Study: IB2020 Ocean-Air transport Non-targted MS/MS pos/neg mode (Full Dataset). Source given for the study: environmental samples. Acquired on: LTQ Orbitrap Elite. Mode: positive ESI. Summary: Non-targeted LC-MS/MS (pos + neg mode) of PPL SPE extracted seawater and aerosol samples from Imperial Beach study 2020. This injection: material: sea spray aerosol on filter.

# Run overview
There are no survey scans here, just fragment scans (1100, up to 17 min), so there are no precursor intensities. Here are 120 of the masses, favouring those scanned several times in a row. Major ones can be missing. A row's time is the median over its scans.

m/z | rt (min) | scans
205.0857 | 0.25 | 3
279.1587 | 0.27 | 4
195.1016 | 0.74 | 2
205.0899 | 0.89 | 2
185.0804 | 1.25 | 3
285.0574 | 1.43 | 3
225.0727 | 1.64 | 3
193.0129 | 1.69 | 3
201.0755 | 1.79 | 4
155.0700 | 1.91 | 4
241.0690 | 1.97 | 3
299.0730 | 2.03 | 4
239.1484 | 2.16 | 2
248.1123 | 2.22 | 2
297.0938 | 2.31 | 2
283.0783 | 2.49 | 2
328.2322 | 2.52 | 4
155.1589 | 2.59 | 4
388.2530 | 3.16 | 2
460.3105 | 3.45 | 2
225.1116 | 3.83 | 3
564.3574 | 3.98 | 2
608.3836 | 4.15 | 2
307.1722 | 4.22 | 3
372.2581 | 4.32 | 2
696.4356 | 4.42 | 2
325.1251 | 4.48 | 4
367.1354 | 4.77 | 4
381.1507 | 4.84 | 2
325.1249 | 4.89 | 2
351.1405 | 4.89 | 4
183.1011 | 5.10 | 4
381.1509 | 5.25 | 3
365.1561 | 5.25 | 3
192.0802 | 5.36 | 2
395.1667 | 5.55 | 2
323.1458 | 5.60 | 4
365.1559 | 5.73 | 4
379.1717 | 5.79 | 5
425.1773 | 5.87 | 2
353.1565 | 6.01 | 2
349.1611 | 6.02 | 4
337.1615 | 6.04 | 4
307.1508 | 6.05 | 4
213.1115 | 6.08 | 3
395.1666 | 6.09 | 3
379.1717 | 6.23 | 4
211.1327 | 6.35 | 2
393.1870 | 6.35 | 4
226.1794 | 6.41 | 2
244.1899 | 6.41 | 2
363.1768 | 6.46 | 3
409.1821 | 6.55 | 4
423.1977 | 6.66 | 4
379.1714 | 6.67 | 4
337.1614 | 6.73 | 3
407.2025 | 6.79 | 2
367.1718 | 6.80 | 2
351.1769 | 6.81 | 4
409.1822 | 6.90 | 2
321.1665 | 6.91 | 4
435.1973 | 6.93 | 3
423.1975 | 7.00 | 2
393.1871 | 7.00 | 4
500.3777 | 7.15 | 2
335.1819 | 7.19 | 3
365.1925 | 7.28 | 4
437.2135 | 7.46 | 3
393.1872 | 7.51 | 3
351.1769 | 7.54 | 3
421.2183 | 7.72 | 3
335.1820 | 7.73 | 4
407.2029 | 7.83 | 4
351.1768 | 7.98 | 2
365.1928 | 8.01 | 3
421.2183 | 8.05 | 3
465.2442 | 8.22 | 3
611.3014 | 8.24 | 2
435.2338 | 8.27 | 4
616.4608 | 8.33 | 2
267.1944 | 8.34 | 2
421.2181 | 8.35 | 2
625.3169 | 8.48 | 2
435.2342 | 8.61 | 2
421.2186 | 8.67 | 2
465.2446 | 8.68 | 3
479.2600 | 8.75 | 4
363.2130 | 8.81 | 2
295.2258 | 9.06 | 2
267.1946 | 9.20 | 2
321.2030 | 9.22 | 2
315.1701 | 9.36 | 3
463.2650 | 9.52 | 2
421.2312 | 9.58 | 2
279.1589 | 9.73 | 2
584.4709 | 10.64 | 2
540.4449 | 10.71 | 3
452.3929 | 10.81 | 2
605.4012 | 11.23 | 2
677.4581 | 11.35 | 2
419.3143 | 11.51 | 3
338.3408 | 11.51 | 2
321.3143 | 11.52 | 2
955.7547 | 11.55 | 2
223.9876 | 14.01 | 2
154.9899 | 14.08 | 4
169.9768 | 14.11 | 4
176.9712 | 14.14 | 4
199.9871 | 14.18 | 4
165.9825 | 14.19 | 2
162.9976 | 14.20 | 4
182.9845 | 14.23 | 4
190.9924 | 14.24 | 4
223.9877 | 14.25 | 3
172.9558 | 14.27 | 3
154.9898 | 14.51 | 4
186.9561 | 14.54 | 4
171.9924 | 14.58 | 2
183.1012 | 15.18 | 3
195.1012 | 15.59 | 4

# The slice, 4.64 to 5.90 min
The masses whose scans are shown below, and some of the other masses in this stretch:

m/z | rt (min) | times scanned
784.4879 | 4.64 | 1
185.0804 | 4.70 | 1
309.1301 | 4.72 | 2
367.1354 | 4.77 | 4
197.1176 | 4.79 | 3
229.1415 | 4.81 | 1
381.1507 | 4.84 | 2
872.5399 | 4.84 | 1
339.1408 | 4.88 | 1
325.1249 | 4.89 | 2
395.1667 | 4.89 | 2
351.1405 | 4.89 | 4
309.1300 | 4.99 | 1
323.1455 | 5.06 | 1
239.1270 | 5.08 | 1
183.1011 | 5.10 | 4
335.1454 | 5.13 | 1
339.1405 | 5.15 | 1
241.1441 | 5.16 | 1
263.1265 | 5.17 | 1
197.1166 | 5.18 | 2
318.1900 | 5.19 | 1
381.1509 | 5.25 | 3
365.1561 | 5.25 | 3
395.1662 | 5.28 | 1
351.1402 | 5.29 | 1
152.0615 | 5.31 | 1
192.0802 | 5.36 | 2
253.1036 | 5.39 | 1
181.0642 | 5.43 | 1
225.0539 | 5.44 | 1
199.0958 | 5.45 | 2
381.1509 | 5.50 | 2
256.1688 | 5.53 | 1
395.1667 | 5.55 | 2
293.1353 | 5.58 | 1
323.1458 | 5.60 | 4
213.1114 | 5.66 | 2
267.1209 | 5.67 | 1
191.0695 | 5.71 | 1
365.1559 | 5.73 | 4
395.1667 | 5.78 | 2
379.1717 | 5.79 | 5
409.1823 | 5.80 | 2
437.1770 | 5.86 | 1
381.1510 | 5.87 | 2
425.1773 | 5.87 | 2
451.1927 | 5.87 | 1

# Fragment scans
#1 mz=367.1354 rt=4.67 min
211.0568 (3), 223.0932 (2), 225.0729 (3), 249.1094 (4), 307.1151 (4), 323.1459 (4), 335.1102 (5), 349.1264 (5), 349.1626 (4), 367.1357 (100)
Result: Likely formula C16H24O8 ([M+Na]+, ion C16H24NaO8+). Estimated probability 0.87.
Peak assignments:
  211.0568: C8H12NaO5+ (loss of C8H12O3)
  223.0932: C10H16NaO4+ (loss of C6H8O4)
  225.0729: C9H14NaO5+ (loss of C7H10O3)
  249.1094: C12H18NaO4+ (loss of C4H6O4)
  323.1459: C15H24NaO6+ (loss of CO2)
  335.1102: C15H20NaO7+ (loss of CH4O)
  367.1357: precursor

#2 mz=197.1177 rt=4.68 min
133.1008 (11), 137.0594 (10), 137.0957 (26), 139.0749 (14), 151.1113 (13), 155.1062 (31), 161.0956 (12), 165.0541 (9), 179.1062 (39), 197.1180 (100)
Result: Mass differences fit H2O to 179.1062, C2H2O to 155.1062, CH2O2 to 151.1113, C2H4O2 to 137.0957. Small ions: 155.1062 C9H15O2+, 151.1113 C10H15O+, 137.0957 C9H13O+, 133.1008 C10H13+. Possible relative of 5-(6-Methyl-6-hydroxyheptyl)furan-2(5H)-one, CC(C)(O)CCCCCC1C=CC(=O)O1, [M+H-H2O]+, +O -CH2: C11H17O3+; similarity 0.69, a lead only.

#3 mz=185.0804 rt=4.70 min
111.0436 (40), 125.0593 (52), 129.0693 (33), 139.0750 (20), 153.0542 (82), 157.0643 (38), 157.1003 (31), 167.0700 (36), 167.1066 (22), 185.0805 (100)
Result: Likely formula C9H12O4 ([M+H]+, ion C9H13O4+). Estimated probability 0.80.
Structure candidates for C9H12O4 [M+H]+, most likely first:
  0.10 nigrosporione A, COC1=CC(=O)C2(C)COC(O)C12
  0.04 Annularin H, CCC(=O)CC1OC(=O)C=C1OC
  0.04 methyl 2-acetyl-5-oxocyclopentane-1-carboxylate, COC(=O)C1C(=O)CCC1C(C)=O
  0.82 not listed
Peak assignments:
  111.0436: C6H7O2+ (loss of C3H6O2)
  125.0593: C7H9O2+ (loss of C2H4O2)
  139.0750: C8H11O2+ (loss of CH2O2)
  153.0542: C8H9O3+ (loss of CH4O)
  167.0700: C9H11O3+ (loss of H2O)
  185.0805: precursor

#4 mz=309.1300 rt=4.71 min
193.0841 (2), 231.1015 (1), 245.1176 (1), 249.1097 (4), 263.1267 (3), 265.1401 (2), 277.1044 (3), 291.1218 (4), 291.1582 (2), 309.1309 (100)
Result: Best ion formula, uncertain: C14H22NaO6+. Estimated probability 0.63.
Peak assignments:
  231.1015: C14H15O3+
  249.1097: C12H18NaO4+ (loss of C2H4O2)
  265.1401: C13H22NaO4+ (loss of CO2)
  277.1044: C13H18NaO5+ (loss of CH4O)
  309.1309: precursor

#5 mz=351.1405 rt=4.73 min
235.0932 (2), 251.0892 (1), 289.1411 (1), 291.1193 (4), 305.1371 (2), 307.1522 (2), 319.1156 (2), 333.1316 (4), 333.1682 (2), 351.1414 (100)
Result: Likely formula C16H24O7 ([M+Na]+, ion C16H24NaO7+). Estimated probability 0.79.
Peak assignments:
  235.0932: C11H16NaO4+ (loss of C5H8O3)
  251.0892: C13H15O5+
  289.1411: C15H22NaO4+ (loss of CH2O3)
  291.1193: C14H20NaO5+ (loss of C2H4O2)
  351.1414: precursor

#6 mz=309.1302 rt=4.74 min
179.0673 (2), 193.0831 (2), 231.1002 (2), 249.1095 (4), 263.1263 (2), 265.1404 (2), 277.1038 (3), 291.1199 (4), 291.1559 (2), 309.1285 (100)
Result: Best ion formula, uncertain: C14H22NaO6+. Estimated probability 0.63.
Peak assignments:
  179.0673: C8H12NaO3+ (loss of C6H10O3)
  193.0831: C9H14NaO3+ (loss of C5H8O3)
  231.1002: C14H15O3+
  249.1095: C12H18NaO4+ (loss of C2H4O2)
  265.1404: C13H22NaO4+ (loss of CO2)
  277.1038: C13H18NaO5+ (loss of CH4O)
  291.1199: C14H20NaO5+ (loss of H2O)
  309.1285: precursor

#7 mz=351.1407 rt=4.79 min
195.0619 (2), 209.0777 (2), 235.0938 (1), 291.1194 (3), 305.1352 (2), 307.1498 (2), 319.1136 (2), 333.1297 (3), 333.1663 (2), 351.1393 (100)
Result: Likely formula C16H24O7 ([M+Na]+, ion C16H24NaO7+). Estimated probability 0.79.
Peak assignments:
  195.0619: C8H12NaO4+ (loss of C8H12O3)
  209.0777: C9H14NaO4+ (loss of C7H10O3)
  235.0938: C11H16NaO4+ (loss of C5H8O3)
  291.1194: C14H20NaO5+ (loss of C2H4O2)
  305.1352: C15H22NaO5+ (loss of CH2O2)
  307.1498: C15H24NaO5+ (loss of CO2)
  319.1136: C15H20NaO6+ (loss of CH4O)
  333.1297: C16H22NaO6+ (loss of H2O)
  351.1393: precursor

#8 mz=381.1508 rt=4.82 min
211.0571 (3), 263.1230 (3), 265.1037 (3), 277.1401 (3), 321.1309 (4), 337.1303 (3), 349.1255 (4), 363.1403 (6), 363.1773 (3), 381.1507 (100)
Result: Likely formula C17H26O8 ([M+Na]+, ion C17H26NaO8+). Estimated probability 0.79.
Peak assignments:
  211.0571: C8H12NaO5+ (loss of C9H14O3)
  263.1230: C13H20NaO4+ (loss of C4H6O4)
  265.1037: C12H18NaO5+ (loss of C5H8O3)
  277.1401: C14H22NaO4+ (loss of C3H4O4)
  349.1255: C16H22NaO7+ (loss of CH4O)
  363.1403: C17H24NaO7+ (loss of H2O)
  381.1507: precursor

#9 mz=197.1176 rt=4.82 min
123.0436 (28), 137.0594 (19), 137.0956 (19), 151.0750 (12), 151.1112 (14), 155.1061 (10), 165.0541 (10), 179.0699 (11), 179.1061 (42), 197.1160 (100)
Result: Likely formula C11H16O3 ([M+H]+, ion C11H17O3+). Estimated probability 0.72.
Structure candidates for C11H16O3 [M+H]+, most likely first:
  0.27 Loliolide, CC1(C)CC(O)CC2(C)OC(=O)C=C12
  0.73 not listed
Peak assignments:
  123.0436: C7H7O2+ (loss of C4H10O)
  137.0594: C8H9O2+ (loss of C3H8O)
  137.0956: C9H13O+ (loss of C2H4O2)
  151.0750: C9H11O2+ (loss of C2H6O)
  151.1112: C10H15O+ (loss of CH2O2)
  155.1061: C9H15O2+ (loss of C2H2O)
  179.1061: C11H15O2+ (loss of H2O)
  197.1160: precursor

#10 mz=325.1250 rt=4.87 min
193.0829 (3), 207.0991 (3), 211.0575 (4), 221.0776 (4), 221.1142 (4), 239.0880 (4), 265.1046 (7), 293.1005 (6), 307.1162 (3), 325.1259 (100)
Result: Mass differences fit C2H4O2 to 265.1046, C5H8O4 to 193.0829.

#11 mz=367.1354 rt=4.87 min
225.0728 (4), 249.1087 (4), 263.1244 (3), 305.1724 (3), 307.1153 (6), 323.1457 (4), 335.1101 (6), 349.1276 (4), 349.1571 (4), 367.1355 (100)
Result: Best ion formula, uncertain: C16H24NaO8+. Estimated probability 0.79.
Peak assignments:
  225.0728: C9H14NaO5+ (loss of C7H10O3)
  249.1087: C12H18NaO4+ (loss of C4H6O4)
  263.1244: C13H20NaO4+ (loss of C3H4O4)
  323.1457: C15H24NaO6+ (loss of CO2)
  335.1101: C15H20NaO7+ (loss of CH4O)
  367.1355: precursor

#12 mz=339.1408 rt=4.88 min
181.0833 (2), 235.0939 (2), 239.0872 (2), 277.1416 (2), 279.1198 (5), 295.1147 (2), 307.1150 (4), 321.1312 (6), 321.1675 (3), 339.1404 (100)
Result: Likely formula C15H24O7 ([M+Na]+, ion C15H24NaO7+). Estimated probability 0.80.
Peak assignments:
  181.0833: C8H14NaO3+ (loss of C7H10O4)
  235.0939: C11H16NaO4+ (loss of C4H8O3)
  239.0872: C10H16NaO5+ (loss of C5H8O2)
  279.1198: C13H20NaO5+ (loss of C2H4O2)
  295.1147: C13H20NaO6+ (loss of C2H4O)
  307.1150: C14H20NaO6+ (loss of CH4O)
  339.1404: precursor

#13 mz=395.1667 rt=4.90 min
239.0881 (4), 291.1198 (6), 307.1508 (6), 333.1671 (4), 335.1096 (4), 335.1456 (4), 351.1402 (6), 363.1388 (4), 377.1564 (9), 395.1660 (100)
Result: Likely formula C18H28O8 ([M+Na]+, ion C18H28NaO8+). Estimated probability 0.77.
Peak assignments:
  239.0881: C10H16NaO5+ (loss of C8H12O3)
  291.1198: C14H20NaO5+ (loss of C4H8O3)
  307.1508: C15H24NaO5+ (loss of C3H4O3)
  333.1671: C17H26NaO5+ (loss of CH2O3)
  335.1096: C15H20NaO7+ (loss of C3H8O)
  335.1456: C16H24NaO6+ (loss of C2H4O2)
  351.1402: C16H24NaO7+ (loss of C2H4O)
  363.1388: C17H24NaO7+ (loss of CH4O)
  377.1564: C18H26NaO7+ (loss of H2O)
  395.1660: precursor

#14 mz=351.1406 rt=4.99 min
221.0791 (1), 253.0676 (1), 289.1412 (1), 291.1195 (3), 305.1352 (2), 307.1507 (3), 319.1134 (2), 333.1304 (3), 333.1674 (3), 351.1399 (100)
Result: Likely formula C16H24O7 ([M+Na]+, ion C16H24NaO7+). Estimated probability 0.78.
Peak assignments:
  221.0791: C12H13O4+
  253.0676: C10H14NaO6+ (loss of C6H10O)
  289.1412: C15H22NaO4+ (loss of CH2O3)
  291.1195: C14H20NaO5+ (loss of C2H4O2)
  305.1352: C15H22NaO5+ (loss of CH2O2)
  307.1507: C15H24NaO5+ (loss of CO2)
  319.1134: C15H20NaO6+ (loss of CH4O)
  333.1304: C16H22NaO6+ (loss of H2O)
  351.1399: precursor

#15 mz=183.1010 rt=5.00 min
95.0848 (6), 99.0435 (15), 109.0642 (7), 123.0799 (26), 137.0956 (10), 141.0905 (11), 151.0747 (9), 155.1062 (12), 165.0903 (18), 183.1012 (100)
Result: Composition C10H15O3+; not identified further. Estimated probability 1.00.
Peak assignments:
  95.0848: C7H11+ (loss of C3H4O3)
  99.0435: C5H7O2+ (loss of C5H8O)
  109.0642: C7H9O+ (loss of C3H6O2)
  123.0799: C8H11O+ (loss of C2H4O2)
  137.0956: C9H13O+ (loss of CH2O2)
  141.0905: C8H13O2+ (loss of C2H2O)
  151.0747: C9H11O2+ (loss of CH4O)
  155.1062: C9H15O2+ (loss of CO)
  165.0903: C10H13O2+ (loss of H2O)
  183.1012: precursor

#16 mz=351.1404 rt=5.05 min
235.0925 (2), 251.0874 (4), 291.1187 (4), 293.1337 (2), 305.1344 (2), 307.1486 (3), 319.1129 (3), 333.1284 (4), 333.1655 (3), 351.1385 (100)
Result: Likely formula C16H24O7 ([M+Na]+, ion C16H24NaO7+). Estimated probability 0.80.
Peak assignments:
  235.0925: C11H16NaO4+ (loss of C5H8O3)
  251.0874: C11H16NaO5+ (loss of C5H8O2)
  291.1187: C14H20NaO5+ (loss of C2H4O2)
  293.1337: C14H22NaO5+ (loss of C2H2O2)
  305.1344: C15H22NaO5+ (loss of CH2O2)
  319.1129: C15H20NaO6+ (loss of CH4O)
  333.1284: C16H22NaO6+ (loss of H2O)
  351.1385: precursor

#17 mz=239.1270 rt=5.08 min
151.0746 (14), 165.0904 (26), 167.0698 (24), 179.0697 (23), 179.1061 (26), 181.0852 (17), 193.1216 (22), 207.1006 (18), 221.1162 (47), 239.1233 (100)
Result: Composition C13H19O4+; not identified further. Estimated probability 1.00.
Peak assignments:
  151.0746: C9H11O2+ (loss of C4H8O2)
  165.0904: C10H13O2+ (loss of C3H6O2)
  167.0698: C9H11O3+ (loss of C4H8O)
  179.0697: C10H11O3+ (loss of C3H8O)
  179.1061: C11H15O2+ (loss of C2H4O2)
  181.0852: C10H13O3+ (loss of C3H6O)
  193.1216: C12H17O2+ (loss of CH2O2)
  207.1006: C12H15O3+ (loss of CH4O)
  221.1162: C13H17O3+ (loss of H2O)

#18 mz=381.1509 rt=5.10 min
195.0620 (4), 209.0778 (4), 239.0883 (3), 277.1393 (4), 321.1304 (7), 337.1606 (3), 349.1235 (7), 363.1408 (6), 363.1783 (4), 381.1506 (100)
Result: Likely formula C17H26O8 ([M+Na]+, ion C17H26NaO8+). Estimated probability 0.80.
Peak assignments:
  195.0620: C8H12NaO4+ (loss of C9H14O4)
  209.0778: C9H14NaO4+ (loss of C8H12O4)
  239.0883: C10H16NaO5+ (loss of C7H10O3)
  277.1393: C14H22NaO4+ (loss of C3H4O4)
  321.1304: C15H22NaO6+ (loss of C2H4O2)
  337.1606: C16H26NaO6+ (loss of CO2)
  349.1235: C16H22NaO7+ (loss of CH4O)
  363.1408: C17H24NaO7+ (loss of H2O)
  381.1506: precursor

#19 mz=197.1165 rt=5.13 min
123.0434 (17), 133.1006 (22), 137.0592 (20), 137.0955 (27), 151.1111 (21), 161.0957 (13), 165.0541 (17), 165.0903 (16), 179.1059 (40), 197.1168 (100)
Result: Likely formula C11H16O3 ([M+H]+, ion C11H17O3+). Estimated probability 0.88.
Structure candidates for C11H16O3 [M+H]+, most likely first:
  0.24 Loliolide, CC1(C)CC(O)CC2(C)OC(=O)C=C12
  0.76 not listed
Peak assignments:
  123.0434: C7H7O2+ (loss of C4H10O)
  133.1006: C10H13+ (loss of CH2O2 + H2O)
  137.0592: C8H9O2+ (loss of C3H8O)
  137.0955: C9H13O+ (loss of C2H4O2)
  151.1111: C10H15O+ (loss of CH2O2)
  161.0957: C11H13O+ (loss of 2 H2O)
  165.0903: C10H13O2+ (loss of CH4O)
  179.1059: C11H15O2+ (loss of H2O)
  197.1168: precursor

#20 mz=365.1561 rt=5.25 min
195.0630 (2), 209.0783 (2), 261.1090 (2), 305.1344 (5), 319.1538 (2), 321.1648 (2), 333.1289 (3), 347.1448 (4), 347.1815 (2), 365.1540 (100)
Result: Likely formula C17H26O7 ([M+Na]+, ion C17H26NaO7+). A better scan would help confirm this. Estimated probability 0.75.
Peak assignments:
  209.0783: C9H14NaO4+ (loss of C8H12O3)
  261.1090: C13H18NaO4+ (loss of C4H8O3)
  305.1344: C15H22NaO5+ (loss of C2H4O2)
  321.1648: C16H26NaO5+ (loss of CO2)
  333.1289: C16H22NaO6+ (loss of CH4O)
  347.1448: C17H24NaO6+ (loss of H2O)
  365.1540: precursor

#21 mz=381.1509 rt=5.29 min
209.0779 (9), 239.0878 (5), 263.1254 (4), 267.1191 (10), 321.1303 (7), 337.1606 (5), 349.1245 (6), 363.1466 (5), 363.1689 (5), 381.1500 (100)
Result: Likely formula C17H26O8 ([M+Na]+, ion C17H26NaO8+). Estimated probability 0.77.
Peak assignments:
  209.0779: C9H14NaO4+ (loss of C8H12O4)
  239.0878: C10H16NaO5+ (loss of C7H10O3)
  267.1191: C12H20NaO5+ (loss of C5H6O3)
  321.1303: C15H22NaO6+ (loss of C2H4O2)
  337.1606: C16H26NaO6+ (loss of CO2)
  349.1245: C16H22NaO7+ (loss of CH4O)
  381.1500: precursor

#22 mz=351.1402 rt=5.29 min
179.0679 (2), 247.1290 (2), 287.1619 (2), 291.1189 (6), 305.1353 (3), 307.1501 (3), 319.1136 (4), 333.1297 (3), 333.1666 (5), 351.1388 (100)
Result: Likely formula C16H24O7 ([M+Na]+, ion C16H24NaO7+). Estimated probability 0.79.
Peak assignments:
  179.0679: C8H12NaO3+ (loss of C8H12O4)
  247.1290: C13H20NaO3+ (loss of C3H4O4)
  291.1189: C14H20NaO5+ (loss of C2H4O2)
  305.1353: C15H22NaO5+ (loss of CH2O2)
  307.1501: C15H24NaO5+ (loss of CO2)
  319.1136: C15H20NaO6+ (loss of CH4O)
  333.1297: C16H22NaO6+ (loss of H2O)
  351.1388: precursor

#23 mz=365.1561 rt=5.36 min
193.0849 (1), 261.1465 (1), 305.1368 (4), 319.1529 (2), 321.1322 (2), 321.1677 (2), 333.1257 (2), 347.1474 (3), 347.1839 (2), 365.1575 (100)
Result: Best ion formula, uncertain: C17H26NaO7+. A better scan would help confirm this. Estimated probability 0.69.
Peak assignments:
  193.0849: C11H13O3+ (loss of C6H13NaO4)
  261.1465: C16H21O3+
  305.1368: C17H21O5+
  365.1575: precursor

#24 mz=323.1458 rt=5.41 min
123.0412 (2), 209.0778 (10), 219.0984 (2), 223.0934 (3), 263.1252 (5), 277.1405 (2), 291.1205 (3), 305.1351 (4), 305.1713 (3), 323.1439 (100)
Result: Likely formula C15H24O6 ([M+Na]+, ion C15H24NaO6+). A better scan would help confirm this. Estimated probability 0.77.
Peak assignments:
  123.0412: C5H8NaO2+
  209.0778: C9H14NaO4+ (loss of C6H10O2)
  219.0984: C11H16NaO3+ (loss of C4H8O3)
  223.0934: C10H16NaO4+ (loss of C5H8O2)
  263.1252: C13H20NaO4+ (loss of C2H4O2)
  277.1405: C14H22NaO4+ (loss of CH2O2)
  305.1351: C15H22NaO5+ (loss of H2O)
  323.1439: precursor

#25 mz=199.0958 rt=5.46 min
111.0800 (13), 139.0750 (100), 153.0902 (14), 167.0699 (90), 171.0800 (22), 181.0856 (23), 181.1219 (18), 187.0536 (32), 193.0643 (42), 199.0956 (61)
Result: Likely formula C10H14O4 ([M+H]+, ion C10H15O4+). Estimated probability 0.77.
Peak assignments:
  111.0800: C7H11O+ (loss of C3H4O3)
  139.0750: C8H11O2+ (loss of C2H4O2)
  153.0902: C9H13O2+ (loss of CH2O2)
  167.0699: C9H11O3+ (loss of CH4O)
  181.0856: C10H13O3+ (loss of H2O)
  199.0956: precursor

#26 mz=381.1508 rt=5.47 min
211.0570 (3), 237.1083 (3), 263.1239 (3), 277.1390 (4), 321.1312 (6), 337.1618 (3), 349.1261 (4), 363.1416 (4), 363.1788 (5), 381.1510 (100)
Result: Likely formula C17H26O8 ([M+Na]+, ion C17H26NaO8+). Estimated probability 0.79.
Peak assignments:
  211.0570: C8H12NaO5+ (loss of C9H14O3)
  237.1083: C11H18NaO4+ (loss of C6H8O4)
  263.1239: C13H20NaO4+ (loss of C4H6O4)
  277.1390: C14H22NaO4+ (loss of C3H4O4)
  321.1312: C17H21O6+
  337.1618: C16H26NaO6+ (loss of CO2)
  363.1416: C17H24NaO7+ (loss of H2O)
  381.1510: precursor

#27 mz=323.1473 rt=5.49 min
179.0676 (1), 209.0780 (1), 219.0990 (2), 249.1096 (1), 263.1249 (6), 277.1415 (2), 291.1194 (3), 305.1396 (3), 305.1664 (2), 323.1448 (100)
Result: Likely formula C15H24O6 ([M+Na]+, ion C15H24NaO6+). A better scan would help confirm this. Estimated probability 0.70.
Peak assignments:
  179.0676: C8H12NaO3+ (loss of C7H12O3)
  209.0780: C9H14NaO4+ (loss of C6H10O2)
  219.0990: C11H16NaO3+ (loss of C4H8O3)
  249.1096: C12H18NaO4+ (loss of C3H6O2)
  263.1249: C13H20NaO4+ (loss of C2H4O2)
  291.1194: C14H20NaO5+ (loss of CH4O)
  323.1448: precursor

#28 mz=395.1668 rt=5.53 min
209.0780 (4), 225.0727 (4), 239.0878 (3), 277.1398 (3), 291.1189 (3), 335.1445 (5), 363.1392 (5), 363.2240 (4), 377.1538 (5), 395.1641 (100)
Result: Best ion formula, uncertain: C18H28NaO8+. Estimated probability 0.77.
Peak assignments:
  209.0780: C9H14NaO4+ (loss of C9H14O4)
  225.0727: C9H14NaO5+ (loss of C9H14O3)
  239.0878: C10H16NaO5+ (loss of C8H12O3)
  277.1398: C14H22NaO4+ (loss of C4H6O4)
  291.1189: C14H20NaO5+ (loss of C4H8O3)
  335.1445: C16H24NaO6+ (loss of C2H4O2)
  363.1392: C17H24NaO7+ (loss of CH4O)
  377.1538: C18H26NaO7+ (loss of H2O)
  395.1641: precursor

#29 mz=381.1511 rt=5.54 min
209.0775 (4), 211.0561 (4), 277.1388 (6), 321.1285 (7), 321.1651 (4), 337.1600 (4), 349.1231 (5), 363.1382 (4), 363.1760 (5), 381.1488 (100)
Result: Likely formula C17H26O8 ([M+Na]+, ion C17H26NaO8+). Estimated probability 0.79.
Peak assignments:
  209.0775: C9H14NaO4+ (loss of C8H12O4)
  211.0561: C8H12NaO5+ (loss of C9H14O3)
  277.1388: C14H22NaO4+ (loss of C3H4O4)
  321.1285: C15H22NaO6+ (loss of C2H4O2)
  337.1600: C16H26NaO6+ (loss of CO2)
  349.1231: C16H22NaO7+ (loss of CH4O)
  363.1382: C17H24NaO7+ (loss of H2O)
  381.1488: precursor

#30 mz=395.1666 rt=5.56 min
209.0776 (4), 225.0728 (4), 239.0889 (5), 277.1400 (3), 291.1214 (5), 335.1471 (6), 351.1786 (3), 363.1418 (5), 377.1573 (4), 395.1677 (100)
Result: Best ion formula, uncertain: C18H28NaO8+. Estimated probability 0.64.
Peak assignments:
  209.0776: C9H14NaO4+ (loss of C9H14O4)
  225.0728: C9H14NaO5+ (loss of C9H14O3)
  239.0889: C10H16NaO5+ (loss of C8H12O3)
  277.1400: C14H22NaO4+ (loss of C4H6O4)
  291.1214: C16H19O5+
  335.1471: C18H23O6+
  395.1677: precursor

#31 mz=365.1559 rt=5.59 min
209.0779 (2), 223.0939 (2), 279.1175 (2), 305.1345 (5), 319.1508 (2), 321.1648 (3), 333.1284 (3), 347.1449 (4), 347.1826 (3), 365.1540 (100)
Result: Likely formula C17H26O7 ([M+Na]+, ion C17H26NaO7+). Estimated probability 0.79.
Peak assignments:
  209.0779: C9H14NaO4+ (loss of C8H12O3)
  223.0939: C10H16NaO4+ (loss of C7H10O3)
  305.1345: C15H22NaO5+ (loss of C2H4O2)
  319.1508: C16H24NaO5+ (loss of CH2O2)
  321.1648: C16H26NaO5+ (loss of CO2)
  333.1284: C16H22NaO6+ (loss of CH4O)
  347.1449: C17H24NaO6+ (loss of H2O)
  365.1540: precursor

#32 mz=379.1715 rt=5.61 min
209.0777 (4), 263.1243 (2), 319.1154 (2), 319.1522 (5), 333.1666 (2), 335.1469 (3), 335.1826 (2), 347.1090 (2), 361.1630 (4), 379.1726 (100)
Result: Likely formula C18H28O7 ([M+Na]+, ion C18H28NaO7+). Estimated probability 0.79.
Peak assignments:
  209.0777: C9H14NaO4+ (loss of C9H14O3)
  263.1243: C13H20NaO4+ (loss of C5H8O3)
  319.1154: C15H20NaO6+ (loss of C3H8O)
  319.1522: C18H23O5+
  333.1666: C17H26NaO5+ (loss of CH2O2)
  335.1826: C17H28NaO5+ (loss of CO2)
  379.1726: precursor

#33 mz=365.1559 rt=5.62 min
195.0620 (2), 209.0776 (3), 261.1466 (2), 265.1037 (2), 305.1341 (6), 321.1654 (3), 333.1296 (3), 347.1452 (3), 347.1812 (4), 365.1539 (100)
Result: Likely formula C17H26O7 ([M+Na]+, ion C17H26NaO7+). Estimated probability 0.79.
Peak assignments:
  195.0620: C8H12NaO4+ (loss of C9H14O3)
  209.0776: C9H14NaO4+ (loss of C8H12O3)
  261.1466: C16H21O3+
  265.1037: C12H18NaO5+ (loss of C5H8O2)
  305.1341: C15H22NaO5+ (loss of C2H4O2)
  321.1654: C16H26NaO5+ (loss of CO2)
  333.1296: C16H22NaO6+ (loss of CH4O)
  347.1452: C17H24NaO6+ (loss of H2O)
  365.1539: precursor

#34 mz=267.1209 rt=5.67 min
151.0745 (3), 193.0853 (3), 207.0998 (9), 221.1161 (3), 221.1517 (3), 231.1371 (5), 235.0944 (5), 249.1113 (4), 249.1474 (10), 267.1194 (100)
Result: Best ion formula, uncertain: C12H20NaO5+. The call may need more than this one scan. Estimated probability 0.59.
Peak assignments:
  151.0745: C9H11O2+
  193.0853: C11H13O3+
  207.0998: C12H15O3+
  267.1194: precursor

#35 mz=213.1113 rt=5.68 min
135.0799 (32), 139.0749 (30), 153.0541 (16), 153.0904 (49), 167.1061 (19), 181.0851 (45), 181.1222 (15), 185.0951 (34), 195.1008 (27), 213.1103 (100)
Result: Likely formula C11H16O4 ([M+H]+, ion C11H17O4+). Estimated probability 0.75.
Peak assignments:
  135.0799: C9H11O+ (loss of C2H6O3)
  139.0749: C8H11O2+ (loss of C3H6O2)
  153.0541: C8H9O3+ (loss of C3H8O)
  153.0904: C9H13O2+ (loss of C2H4O2)
  167.1061: C10H15O2+ (loss of CH2O2)
  181.0851: C10H13O3+ (loss of CH4O)
  195.1008: C11H15O3+ (loss of H2O)
  213.1103: precursor

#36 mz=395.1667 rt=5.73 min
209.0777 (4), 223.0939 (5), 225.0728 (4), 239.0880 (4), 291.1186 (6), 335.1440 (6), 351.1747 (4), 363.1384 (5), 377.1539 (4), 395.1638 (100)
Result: Best ion formula, uncertain: C18H28NaO8+. Estimated probability 0.77.
Peak assignments:
  209.0777: C9H14NaO4+ (loss of C9H14O4)
  223.0939: C10H16NaO4+ (loss of C8H12O4)
  225.0728: C9H14NaO5+ (loss of C9H14O3)
  239.0880: C10H16NaO5+ (loss of C8H12O3)
  291.1186: C14H20NaO5+ (loss of C4H8O3)
  335.1440: C16H24NaO6+ (loss of C2H4O2)
  351.1747: C17H28NaO6+ (loss of CO2)
  363.1384: C17H24NaO7+ (loss of CH4O)
  377.1539: C18H26NaO7+ (loss of H2O)
  395.1638: precursor

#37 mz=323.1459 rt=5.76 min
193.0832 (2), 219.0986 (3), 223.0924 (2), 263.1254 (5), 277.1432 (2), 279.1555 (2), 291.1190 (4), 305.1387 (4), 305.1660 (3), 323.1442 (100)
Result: Likely formula C15H24O6 ([M+Na]+, ion C15H24NaO6+). A better scan would help confirm this. Estimated probability 0.92.
Structure candidates for C15H24O6 [M+Na]+, most likely first:
  0.14 CC(O)C1(C)OC2(CCCCO2)C2(CCCCO2)OC1=O
  0.86 not listed
Peak assignments:
  193.0832: C9H14NaO3+ (loss of C6H10O3)
  219.0986: C11H16NaO3+ (loss of C4H8O3)
  223.0924: C10H16NaO4+ (loss of C5H8O2)
  263.1254: C13H20NaO4+ (loss of C2H4O2)
  279.1555: C14H24NaO4+ (loss of CO2)
  291.1190: C14H20NaO5+ (loss of CH4O)
  323.1442: precursor

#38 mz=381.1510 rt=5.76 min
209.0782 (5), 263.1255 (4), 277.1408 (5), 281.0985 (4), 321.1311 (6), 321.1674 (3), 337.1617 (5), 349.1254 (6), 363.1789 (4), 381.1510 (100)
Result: Best ion formula, uncertain: C17H26NaO8+. Estimated probability 0.65.
Peak assignments:
  209.0782: C9H14NaO4+ (loss of C8H12O4)
  277.1408: C14H22NaO4+ (loss of C3H4O4)
  281.0985: C12H18NaO6+ (loss of C5H8O2)
  321.1311: C17H21O6+
  337.1617: C16H26NaO6+ (loss of CO2)
  349.1254: C16H22NaO7+ (loss of CH4O)
  381.1510: precursor

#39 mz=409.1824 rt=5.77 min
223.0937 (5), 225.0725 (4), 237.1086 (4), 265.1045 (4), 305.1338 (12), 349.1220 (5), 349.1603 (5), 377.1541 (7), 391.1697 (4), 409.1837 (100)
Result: Best ion formula, uncertain: C19H30NaO8+. A better scan would help confirm this. Estimated probability 0.85.
Peak assignments:
  223.0937: C10H16NaO4+ (loss of C9H14O4)
  225.0725: C9H14NaO5+ (loss of C10H16O3)
  237.1086: C11H18NaO4+ (loss of C8H12O4)
  265.1045: C12H18NaO5+ (loss of C7H12O3)
  305.1338: C15H22NaO5+ (loss of C4H8O3)
  349.1603: C17H26NaO6+ (loss of C2H4O2)
  377.1541: C18H26NaO7+ (loss of CH4O)
  391.1697: C19H28NaO7+ (loss of H2O)
  409.1837: precursor

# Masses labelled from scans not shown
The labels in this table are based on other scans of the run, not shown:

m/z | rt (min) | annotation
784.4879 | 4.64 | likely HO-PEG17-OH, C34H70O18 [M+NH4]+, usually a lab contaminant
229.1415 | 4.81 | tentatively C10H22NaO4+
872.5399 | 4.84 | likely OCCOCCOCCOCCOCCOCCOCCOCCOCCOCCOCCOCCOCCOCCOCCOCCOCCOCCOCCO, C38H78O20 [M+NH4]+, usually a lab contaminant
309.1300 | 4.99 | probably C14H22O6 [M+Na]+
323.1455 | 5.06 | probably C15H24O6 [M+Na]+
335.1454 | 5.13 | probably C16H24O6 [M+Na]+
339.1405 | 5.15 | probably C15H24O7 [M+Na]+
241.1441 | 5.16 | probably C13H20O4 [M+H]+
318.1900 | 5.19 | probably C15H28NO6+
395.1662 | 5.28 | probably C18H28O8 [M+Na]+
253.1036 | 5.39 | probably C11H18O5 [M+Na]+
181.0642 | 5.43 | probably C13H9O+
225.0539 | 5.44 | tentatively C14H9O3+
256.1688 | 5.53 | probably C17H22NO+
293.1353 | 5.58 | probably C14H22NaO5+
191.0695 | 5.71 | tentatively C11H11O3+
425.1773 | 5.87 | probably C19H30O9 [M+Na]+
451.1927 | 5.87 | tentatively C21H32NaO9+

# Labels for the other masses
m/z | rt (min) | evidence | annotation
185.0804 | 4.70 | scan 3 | probably C9H12O4 [M+H]+
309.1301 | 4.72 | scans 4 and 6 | tentatively C14H22NaO6+
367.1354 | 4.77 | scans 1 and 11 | probably C16H24O8 [M+Na]+
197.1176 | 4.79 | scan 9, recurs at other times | probably C11H16O3 [M+H]+ (perhaps background, or a peak's tail)
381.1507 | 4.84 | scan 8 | probably C17H26O8 [M+Na]+
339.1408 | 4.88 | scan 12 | probably C15H24O7 [M+Na]+
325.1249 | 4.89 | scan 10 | unknown
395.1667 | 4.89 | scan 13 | probably C18H28O8 [M+Na]+
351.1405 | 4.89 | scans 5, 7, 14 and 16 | probably C16H24O7 [M+Na]+
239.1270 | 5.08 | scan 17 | C13H19O4+
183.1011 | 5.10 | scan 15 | C10H15O3+
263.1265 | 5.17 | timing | probably [M+Na]+ of the molecule that gives 241.1441 (C13H20O4)
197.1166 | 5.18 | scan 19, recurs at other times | probably C11H16O3 [M+H]+ (perhaps background, or a peak's tail)
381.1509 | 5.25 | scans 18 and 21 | probably C17H26O8 [M+Na]+
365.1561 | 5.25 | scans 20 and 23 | probably C17H26O7 [M+Na]+
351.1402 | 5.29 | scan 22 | probably C16H24O7 [M+Na]+
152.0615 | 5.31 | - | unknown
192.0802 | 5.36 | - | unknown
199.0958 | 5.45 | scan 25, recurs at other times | probably C10H14O4 [M+H]+ (perhaps background, or a peak's tail)
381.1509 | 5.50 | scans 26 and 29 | probably C17H26O8 [M+Na]+
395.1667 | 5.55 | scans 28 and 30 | tentatively C18H28NaO8+
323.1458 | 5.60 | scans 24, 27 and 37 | probably C15H24O6 [M+Na]+
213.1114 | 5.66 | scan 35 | probably C11H16O4 [M+H]+
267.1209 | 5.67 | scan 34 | tentatively C12H20NaO5+
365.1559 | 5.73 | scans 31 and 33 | probably C17H26O7 [M+Na]+
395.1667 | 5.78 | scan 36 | tentatively C18H28NaO8+
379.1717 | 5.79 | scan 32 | probably C18H28O7 [M+Na]+
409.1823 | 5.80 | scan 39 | tentatively C19H30NaO8+
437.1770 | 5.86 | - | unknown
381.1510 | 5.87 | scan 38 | tentatively C17H26NaO8+

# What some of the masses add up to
- At 5.16 min, 2 masses probably come from one molecule, C13H20O4: 241.1441 [M+H]+ and 263.1265 [M+Na]+.